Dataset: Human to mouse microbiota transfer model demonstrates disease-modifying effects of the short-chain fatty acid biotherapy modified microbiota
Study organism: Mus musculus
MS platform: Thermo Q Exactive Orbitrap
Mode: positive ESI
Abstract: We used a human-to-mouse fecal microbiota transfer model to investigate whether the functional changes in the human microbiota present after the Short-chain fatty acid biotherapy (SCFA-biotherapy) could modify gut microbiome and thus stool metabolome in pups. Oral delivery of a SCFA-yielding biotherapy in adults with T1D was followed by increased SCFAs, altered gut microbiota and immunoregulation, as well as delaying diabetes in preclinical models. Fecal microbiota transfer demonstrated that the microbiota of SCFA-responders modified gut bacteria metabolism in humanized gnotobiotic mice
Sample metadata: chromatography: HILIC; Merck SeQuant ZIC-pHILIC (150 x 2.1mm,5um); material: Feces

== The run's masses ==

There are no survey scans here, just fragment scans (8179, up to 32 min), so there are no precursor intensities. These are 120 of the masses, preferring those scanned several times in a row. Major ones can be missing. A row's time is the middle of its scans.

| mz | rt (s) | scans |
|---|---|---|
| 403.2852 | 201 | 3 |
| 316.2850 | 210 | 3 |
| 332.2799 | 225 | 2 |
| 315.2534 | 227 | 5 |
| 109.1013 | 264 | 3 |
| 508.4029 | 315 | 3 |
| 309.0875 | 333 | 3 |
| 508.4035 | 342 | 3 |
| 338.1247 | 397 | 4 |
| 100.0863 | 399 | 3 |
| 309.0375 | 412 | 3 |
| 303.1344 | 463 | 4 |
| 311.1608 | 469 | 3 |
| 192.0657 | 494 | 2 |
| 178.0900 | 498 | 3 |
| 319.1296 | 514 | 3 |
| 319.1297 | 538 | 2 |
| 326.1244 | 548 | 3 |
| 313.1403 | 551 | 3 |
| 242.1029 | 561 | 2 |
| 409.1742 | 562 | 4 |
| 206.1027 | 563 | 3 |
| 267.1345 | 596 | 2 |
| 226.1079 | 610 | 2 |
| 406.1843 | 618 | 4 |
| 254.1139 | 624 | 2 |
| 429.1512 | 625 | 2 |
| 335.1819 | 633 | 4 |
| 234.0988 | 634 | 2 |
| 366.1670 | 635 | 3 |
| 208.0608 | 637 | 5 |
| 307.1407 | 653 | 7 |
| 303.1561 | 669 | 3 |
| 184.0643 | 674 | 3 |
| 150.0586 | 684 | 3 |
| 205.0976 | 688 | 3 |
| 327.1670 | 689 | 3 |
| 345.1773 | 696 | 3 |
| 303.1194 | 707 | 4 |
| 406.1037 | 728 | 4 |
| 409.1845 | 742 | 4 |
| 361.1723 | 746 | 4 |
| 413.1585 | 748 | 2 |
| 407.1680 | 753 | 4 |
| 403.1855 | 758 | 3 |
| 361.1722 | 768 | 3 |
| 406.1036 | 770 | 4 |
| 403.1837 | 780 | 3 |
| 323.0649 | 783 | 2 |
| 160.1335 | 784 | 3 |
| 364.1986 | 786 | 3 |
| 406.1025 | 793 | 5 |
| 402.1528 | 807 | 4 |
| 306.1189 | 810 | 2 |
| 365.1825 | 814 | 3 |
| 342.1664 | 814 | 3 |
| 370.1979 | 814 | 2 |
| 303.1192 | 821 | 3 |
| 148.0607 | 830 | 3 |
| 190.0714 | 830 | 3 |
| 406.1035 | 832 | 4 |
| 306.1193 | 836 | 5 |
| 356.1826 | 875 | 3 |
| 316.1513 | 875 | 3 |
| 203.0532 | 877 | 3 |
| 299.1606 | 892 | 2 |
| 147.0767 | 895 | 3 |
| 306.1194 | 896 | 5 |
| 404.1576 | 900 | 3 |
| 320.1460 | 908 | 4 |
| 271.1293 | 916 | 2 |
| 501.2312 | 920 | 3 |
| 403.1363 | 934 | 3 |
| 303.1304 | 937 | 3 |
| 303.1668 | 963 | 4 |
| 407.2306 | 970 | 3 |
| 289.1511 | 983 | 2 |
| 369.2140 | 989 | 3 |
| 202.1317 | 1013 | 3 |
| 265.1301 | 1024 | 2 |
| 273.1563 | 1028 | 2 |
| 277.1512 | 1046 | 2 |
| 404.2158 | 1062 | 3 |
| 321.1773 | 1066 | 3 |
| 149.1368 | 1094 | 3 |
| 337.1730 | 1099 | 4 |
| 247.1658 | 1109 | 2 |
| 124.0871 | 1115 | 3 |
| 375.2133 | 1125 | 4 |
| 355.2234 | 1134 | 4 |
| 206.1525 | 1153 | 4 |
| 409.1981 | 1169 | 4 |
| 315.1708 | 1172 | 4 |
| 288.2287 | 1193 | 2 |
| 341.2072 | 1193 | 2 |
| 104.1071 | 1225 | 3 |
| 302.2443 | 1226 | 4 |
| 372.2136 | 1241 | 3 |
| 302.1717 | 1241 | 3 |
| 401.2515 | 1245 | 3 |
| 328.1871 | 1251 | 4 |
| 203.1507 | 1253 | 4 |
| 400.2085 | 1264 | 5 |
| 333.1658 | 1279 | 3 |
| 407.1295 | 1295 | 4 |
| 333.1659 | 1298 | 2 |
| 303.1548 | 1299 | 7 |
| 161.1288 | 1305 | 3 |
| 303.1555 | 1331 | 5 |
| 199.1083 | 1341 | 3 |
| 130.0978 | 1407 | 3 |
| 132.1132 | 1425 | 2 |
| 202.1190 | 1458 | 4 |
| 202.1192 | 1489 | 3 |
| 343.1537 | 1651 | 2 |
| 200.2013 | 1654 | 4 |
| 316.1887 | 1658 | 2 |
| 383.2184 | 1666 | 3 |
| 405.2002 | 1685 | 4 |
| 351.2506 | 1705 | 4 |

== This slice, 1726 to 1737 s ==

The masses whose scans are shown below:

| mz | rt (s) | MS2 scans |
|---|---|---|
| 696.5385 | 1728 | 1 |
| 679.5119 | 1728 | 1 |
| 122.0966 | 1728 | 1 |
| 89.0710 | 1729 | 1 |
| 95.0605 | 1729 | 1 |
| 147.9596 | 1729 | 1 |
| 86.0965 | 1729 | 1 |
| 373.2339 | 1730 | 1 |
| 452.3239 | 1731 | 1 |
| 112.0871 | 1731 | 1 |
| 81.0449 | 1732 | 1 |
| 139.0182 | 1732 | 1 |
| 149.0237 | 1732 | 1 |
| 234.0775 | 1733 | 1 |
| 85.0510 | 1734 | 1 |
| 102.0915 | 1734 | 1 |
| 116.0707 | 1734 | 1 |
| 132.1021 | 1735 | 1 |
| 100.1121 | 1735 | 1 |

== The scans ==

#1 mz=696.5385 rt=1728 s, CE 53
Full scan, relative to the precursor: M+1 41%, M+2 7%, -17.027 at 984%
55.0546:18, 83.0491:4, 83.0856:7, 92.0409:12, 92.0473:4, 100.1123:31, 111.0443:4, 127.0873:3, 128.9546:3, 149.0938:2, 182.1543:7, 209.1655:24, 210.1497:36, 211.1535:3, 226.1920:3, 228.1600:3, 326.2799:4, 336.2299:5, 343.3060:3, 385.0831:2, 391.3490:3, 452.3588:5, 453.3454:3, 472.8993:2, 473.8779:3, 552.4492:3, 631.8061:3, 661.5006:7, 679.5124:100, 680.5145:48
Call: Tentatively O=C1CCCCC(=O)NCCCCCCNC(=O)CCCCC(=O)NCCCCCCNC(=O)CCCCC(=O)NCCCCCCN1 or a related isomer (C36H66N6O6, [M+NH4]+).
Peaks:
- 55.0546 = C4H7+
- 83.0856 = C6H11+
- 100.1123 = C6H14N+
- 182.1543 = C11H20NO+
- 209.1655 = C12H21N2O+
- 210.1497 = C12H20NO2+
- 326.2799 = C18H36N3O2+
- 452.3588 = C24H46N5O3+
- 661.5006 = C36H65N6O5+ (loss of H2O + NH3)
- 679.5124 = C36H67N6O6+ (loss of NH3)
Candidates for C36H66N6O6 [M+NH4]+, with the chance of each:
- O=C1CCCCC(=O)NCCCCCCNC(=O)CCCCC(=O)NCCCCCCNC(=O)CCCCC(=O)NCCCCCCN1, p=41%
- other, p=59%

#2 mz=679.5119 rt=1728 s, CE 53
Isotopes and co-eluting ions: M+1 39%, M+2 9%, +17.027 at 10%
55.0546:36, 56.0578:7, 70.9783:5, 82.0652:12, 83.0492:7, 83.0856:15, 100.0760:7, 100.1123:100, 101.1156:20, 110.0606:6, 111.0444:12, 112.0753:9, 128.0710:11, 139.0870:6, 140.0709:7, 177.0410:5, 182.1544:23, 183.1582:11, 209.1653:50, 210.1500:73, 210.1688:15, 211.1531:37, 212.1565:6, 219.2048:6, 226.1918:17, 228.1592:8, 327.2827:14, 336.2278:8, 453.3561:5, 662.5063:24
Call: Tentative composition C36H67N6O6+. This ion alone may not settle the call.
Peaks:
- 55.0546 = C4H7+
- 82.0652 = C5H8N+
- 83.0492 = C5H7O+
- 83.0856 = C6H11+
- 100.0760 = C5H10NO+
- 100.1123 = C6H14N+
- 110.0606 = C6H8NO+
- 111.0444 = C6H7O2+
- 112.0753 = C6H10NO+
- 128.0710 = C6H10NO2+
- 139.0870 = C7H11N2O+
- 140.0709 = C7H10NO2+
- 177.0410 = C7H5N4O2+
- 182.1544 = C11H20NO+
- 209.1653 = C12H21N2O+
- 210.1500 = C12H20NO2+
- 226.1918 = C12H24N3O+
- 228.1592 = C12H22NO3+
- 453.3561 = C23H45N6O3+

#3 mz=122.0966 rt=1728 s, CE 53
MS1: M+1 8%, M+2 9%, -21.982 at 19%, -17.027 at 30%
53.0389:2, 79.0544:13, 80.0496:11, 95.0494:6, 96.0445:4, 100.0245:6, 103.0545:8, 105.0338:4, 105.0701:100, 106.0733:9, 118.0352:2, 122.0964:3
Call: Likely formula C8H11N ([M+H]+, ion C8H12N+).
Peaks:
- 79.0544 = C6H7+ (loss of C2H5N)
- 80.0496 = C5H6N+ (loss of C3H6)
- 105.0701 = C8H9+ (loss of NH3)
- 122.0964 = C8H12N+ precursor
Candidates for C8H11N [M+H]+, with the chance of each:
- Phenethylamine, NCCc1ccccc1, p=15%
- 2,6-Xylidine, Cc1cccc(C)c1N, p=6%
- other, p=79%

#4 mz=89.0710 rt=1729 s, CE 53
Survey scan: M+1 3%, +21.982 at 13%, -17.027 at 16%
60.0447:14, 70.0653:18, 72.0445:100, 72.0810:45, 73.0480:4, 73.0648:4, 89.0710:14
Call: Likely formula C3H8N2O ([M+H]+, ion C3H9N2O+).
Peaks:
- 60.0447 = C2H6NO+ (loss of CH3N)
- 72.0445 = C3H6NO+ (loss of NH3)
- 89.0710 = C3H9N2O+ precursor
Candidates for C3H8N2O [M+H]+, with the chance of each:
- beta-alaninamide, NCCC(N)=O, p=20%
- other, p=80%

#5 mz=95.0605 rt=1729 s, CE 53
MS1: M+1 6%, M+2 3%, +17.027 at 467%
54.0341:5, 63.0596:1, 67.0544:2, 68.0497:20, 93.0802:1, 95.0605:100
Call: The ion is C5H7N2+.
Peaks:
- 54.0341 = C3H4N+ (loss of C2H3N)
- 68.0497 = C4H6N+ (loss of HCN)
- 95.0605 = C5H7N2+ precursor

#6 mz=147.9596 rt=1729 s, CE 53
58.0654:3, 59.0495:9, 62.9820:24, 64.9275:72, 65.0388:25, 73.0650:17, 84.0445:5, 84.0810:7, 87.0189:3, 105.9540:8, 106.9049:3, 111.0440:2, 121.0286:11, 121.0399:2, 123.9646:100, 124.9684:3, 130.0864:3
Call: Unassigned.

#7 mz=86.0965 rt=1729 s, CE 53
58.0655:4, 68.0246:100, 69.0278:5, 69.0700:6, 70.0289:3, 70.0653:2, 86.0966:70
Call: The ion is C5H12N+. The spectrum may be mixed.

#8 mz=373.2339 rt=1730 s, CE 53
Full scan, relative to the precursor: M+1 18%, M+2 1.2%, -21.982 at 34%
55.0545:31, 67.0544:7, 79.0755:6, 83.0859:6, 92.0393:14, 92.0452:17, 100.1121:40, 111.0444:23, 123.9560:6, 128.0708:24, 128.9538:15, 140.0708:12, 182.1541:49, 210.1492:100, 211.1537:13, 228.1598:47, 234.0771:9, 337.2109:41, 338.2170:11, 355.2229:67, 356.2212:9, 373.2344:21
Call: Likely formula C18H32N2O6 ([M+H]+, ion C18H33N2O6+).
Peaks:
- 55.0545 = C4H7+
- 67.0544 = C5H7+
- 83.0859 = C6H11+
- 100.1121 = C6H14N+
- 111.0444 = C6H7O2+
- 128.0708 = C6H10NO2+
- 140.0708 = C7H10NO2+
- 182.1541 = C11H20NO+ (loss of C7H13NO5)
- 210.1492 = C12H20NO2+ (loss of C6H13NO4)
- 228.1598 = C12H22NO3+ (loss of C6H11NO3)
- 355.2229 = C18H31N2O5+ (loss of H2O)
- 373.2344 = C18H33N2O6+ precursor
Candidates for C18H32N2O6 [M+H]+, with the chance of each:
- O=C(O)CCCCC(=O)NCCCCCCNC(=O)CCCCC(=O)O, p=60%
- other, p=40%

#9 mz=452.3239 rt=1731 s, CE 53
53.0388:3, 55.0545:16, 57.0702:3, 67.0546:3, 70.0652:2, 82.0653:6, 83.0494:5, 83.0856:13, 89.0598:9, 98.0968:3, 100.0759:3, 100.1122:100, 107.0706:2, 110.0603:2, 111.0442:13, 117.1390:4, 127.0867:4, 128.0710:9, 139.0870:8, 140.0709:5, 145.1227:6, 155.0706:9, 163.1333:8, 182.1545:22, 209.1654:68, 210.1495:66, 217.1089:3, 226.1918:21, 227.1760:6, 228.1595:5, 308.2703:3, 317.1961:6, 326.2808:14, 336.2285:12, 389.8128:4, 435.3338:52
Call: Fragments with one fitting formula: 163.1333 C8H19O3+, 155.0706 C8H11O3+, 145.1227 C8H17O2+, 139.0870 C7H11N2O+, 128.0710 C6H10NO2+, 111.0442 C6H7O2+, 100.1122 C6H14N+, 89.0598 C4H9O2+, 83.0856 C6H11+, 82.0653 C5H8N+, 55.0545 C4H7+. Candidate ion formulas, none certain: C23H42N5O4+ 0.33.

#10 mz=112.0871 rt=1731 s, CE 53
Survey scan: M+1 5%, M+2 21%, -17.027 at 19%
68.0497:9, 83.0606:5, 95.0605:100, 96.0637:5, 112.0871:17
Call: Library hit: Histamine; C5H9N3; [M+H]+; NCCc1c[nH]cn1.
Peaks:
- 68.0497 = C4H6N+ (loss of CH4N2)
- 83.0606 = C4H7N2+ (loss of CH3N)
- 95.0605 = C5H7N2+ (loss of NH3)
- 112.0871 = C5H10N3+ precursor

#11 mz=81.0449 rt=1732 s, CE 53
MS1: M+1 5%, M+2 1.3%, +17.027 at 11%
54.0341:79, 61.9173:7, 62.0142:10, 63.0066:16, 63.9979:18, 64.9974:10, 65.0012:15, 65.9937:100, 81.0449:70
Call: Likely formula C4H4N2 ([M+H]+, ion C4H5N2+).

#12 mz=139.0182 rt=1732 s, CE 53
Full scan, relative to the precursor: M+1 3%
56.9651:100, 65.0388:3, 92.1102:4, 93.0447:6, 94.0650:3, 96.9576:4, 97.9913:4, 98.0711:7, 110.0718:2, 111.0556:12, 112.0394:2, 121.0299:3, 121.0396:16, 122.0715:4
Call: Fragments with one fitting formula: 93.0447 C5H5N2+.

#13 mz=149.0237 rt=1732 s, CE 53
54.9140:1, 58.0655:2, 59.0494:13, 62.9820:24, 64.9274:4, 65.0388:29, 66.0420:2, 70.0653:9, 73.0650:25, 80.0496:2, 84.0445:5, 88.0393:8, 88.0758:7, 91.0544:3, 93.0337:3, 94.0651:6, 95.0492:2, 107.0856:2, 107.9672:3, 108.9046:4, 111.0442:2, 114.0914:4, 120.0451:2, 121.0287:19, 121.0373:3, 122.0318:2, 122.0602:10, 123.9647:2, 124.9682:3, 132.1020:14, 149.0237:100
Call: Mass differences fit CO to 121.0287. Fragments with one fitting formula: 93.0337 C6H5O+, 88.0393 C3H6NO2+, 84.0445 C4H6NO+, 70.0653 C4H8N+. The spectrum may be mixed.

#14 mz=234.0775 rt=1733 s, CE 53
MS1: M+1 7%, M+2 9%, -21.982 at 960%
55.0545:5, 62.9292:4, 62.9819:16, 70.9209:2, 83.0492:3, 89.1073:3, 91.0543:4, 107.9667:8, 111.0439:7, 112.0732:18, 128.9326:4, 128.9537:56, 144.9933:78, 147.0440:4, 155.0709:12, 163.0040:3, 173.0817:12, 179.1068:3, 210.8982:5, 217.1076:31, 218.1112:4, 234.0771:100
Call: Tentative composition C7H17NNaO4S+.

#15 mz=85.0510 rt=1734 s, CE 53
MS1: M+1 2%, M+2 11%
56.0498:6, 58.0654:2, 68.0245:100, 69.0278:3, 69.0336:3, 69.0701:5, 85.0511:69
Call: Likely formula C2H4N4 ([M+H]+, ion C2H5N4+).
Candidates for C2H4N4 [M+H]+, with the chance of each:
- Cyanoguanidine, N#CNC(=N)N, p=22%
- 4-imino-1H-diazet-3-amine, N=C1NN=C1N, p=5%
- 1,3-diazete-2,4-diamine, NC1=NC(N)=N1, p=3%
- other, p=70%

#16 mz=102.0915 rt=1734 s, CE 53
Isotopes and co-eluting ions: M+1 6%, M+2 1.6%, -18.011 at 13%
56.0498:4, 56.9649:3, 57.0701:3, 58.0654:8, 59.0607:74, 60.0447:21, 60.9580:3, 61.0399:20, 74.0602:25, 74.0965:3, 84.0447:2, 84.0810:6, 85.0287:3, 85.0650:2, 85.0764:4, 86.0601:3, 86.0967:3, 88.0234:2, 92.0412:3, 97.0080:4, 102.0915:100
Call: The ion is C5H12NO+.

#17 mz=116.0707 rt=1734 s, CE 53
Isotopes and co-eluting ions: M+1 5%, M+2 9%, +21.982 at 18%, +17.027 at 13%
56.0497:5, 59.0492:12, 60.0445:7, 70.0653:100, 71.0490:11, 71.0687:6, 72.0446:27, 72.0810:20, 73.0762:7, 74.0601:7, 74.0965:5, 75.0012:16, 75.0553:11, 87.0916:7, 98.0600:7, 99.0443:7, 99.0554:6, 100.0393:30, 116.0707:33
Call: Likely formula C5H9NO2 ([M+H]+, ion C5H10NO2+).
Peaks:
- 56.0497 = C3H6N+ (loss of C2H4O2)
- 59.0492 = C3H7O+ (loss of C2H3NO)
- 60.0445 = C2H6NO+ (loss of C3H4O)
- 70.0653 = C4H8N+ (loss of CH2O2)
- 71.0490 = C4H7O+ (loss of CH3NO)
- 72.0446 = C3H6NO+ (loss of C2H4O)
- 72.0810 = C4H10N+ (loss of CO2)
- 74.0601 = C3H8NO+ (loss of C2H2O)
- 98.0600 = C5H8NO+ (loss of H2O)
- 99.0443 = C5H7O2+ (loss of NH3)
- 100.0393 = C4H6NO2+ (loss of CH4)
- 116.0707 = C5H10NO2+ precursor
Candidates for C5H9NO2 [M+H]+, with the chance of each:
- Proline, O=C(O)C1CCCN1, p=15%
- other, p=85%

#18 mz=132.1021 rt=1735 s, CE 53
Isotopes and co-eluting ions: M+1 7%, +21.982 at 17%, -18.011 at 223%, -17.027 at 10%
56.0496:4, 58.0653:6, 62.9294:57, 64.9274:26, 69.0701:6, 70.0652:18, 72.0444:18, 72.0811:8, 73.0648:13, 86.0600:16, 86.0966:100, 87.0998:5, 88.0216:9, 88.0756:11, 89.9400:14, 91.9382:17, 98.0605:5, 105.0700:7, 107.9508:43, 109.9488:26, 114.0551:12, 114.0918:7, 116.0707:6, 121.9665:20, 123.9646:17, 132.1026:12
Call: Likely formula C6H13NO2 ([M+H]+, ion C6H14NO2+).

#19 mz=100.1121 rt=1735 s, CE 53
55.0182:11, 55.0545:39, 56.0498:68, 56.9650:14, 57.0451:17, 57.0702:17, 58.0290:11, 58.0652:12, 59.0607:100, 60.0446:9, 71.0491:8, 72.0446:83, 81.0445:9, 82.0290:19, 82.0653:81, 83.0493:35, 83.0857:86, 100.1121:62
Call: Tentative composition C6H14N+. This spectrum alone may not be enough to confirm it. The spectrum may be mixed.

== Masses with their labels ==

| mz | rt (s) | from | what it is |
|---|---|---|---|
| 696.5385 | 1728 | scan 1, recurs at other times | tentatively O=C1CCCCC(=O)NCCCCCCNC(=O)CCCCC(=O)NCCCCCCNC(=O)CCCCC(=O)NCCCCCCN1 or an isomer, C36H66N6O6 [M+NH4]+, usually a lab contaminant (perhaps background, or a peak's tail) |
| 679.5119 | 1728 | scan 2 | tentatively C36H67N6O6+ |
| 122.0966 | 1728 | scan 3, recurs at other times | probably C8H11N [M+H]+ (perhaps background, or a peak's tail) |
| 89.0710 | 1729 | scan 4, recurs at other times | probably C3H8N2O [M+H]+ (perhaps background, or a peak's tail) |
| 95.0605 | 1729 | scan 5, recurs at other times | C5H7N2+ (perhaps background, or a peak's tail) |
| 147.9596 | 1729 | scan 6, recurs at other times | unlabelled (perhaps background, or a peak's tail) |
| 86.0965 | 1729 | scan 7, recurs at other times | probably C5H12N+ (the spectrum may be mixed) (perhaps background, or a peak's tail) |
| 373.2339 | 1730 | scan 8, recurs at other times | probably C18H32N2O6 [M+H]+ (perhaps background, or a peak's tail) |
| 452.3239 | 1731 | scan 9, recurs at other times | unlabelled (perhaps background, or a peak's tail) |
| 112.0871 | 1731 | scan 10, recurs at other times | putatively Histamine, C5H9N3 [M+H]+ (perhaps background, or a peak's tail) |
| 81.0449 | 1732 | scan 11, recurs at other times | probably C4H4N2 [M+H]+ (perhaps background, or a peak's tail) |
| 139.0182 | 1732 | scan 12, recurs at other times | unlabelled (perhaps background, or a peak's tail) |
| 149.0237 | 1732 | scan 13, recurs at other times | unlabelled (perhaps background, or a peak's tail) |
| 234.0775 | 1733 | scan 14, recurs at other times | tentatively C7H17NNaO4S+ (perhaps background, or a peak's tail) |
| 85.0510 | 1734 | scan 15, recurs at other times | probably C2H4N4 [M+H]+ (perhaps background, or a peak's tail) |
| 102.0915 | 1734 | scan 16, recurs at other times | probably C5H12NO+ (perhaps background, or a peak's tail) |
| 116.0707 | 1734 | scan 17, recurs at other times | probably C5H9NO2 [M+H]+ (perhaps background, or a peak's tail) |
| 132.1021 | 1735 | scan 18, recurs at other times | probably C6H13NO2 [M+H]+ (perhaps background, or a peak's tail) |
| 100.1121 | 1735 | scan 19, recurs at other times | tentatively C6H14N+ (the spectrum may be mixed) (perhaps background, or a peak's tail) |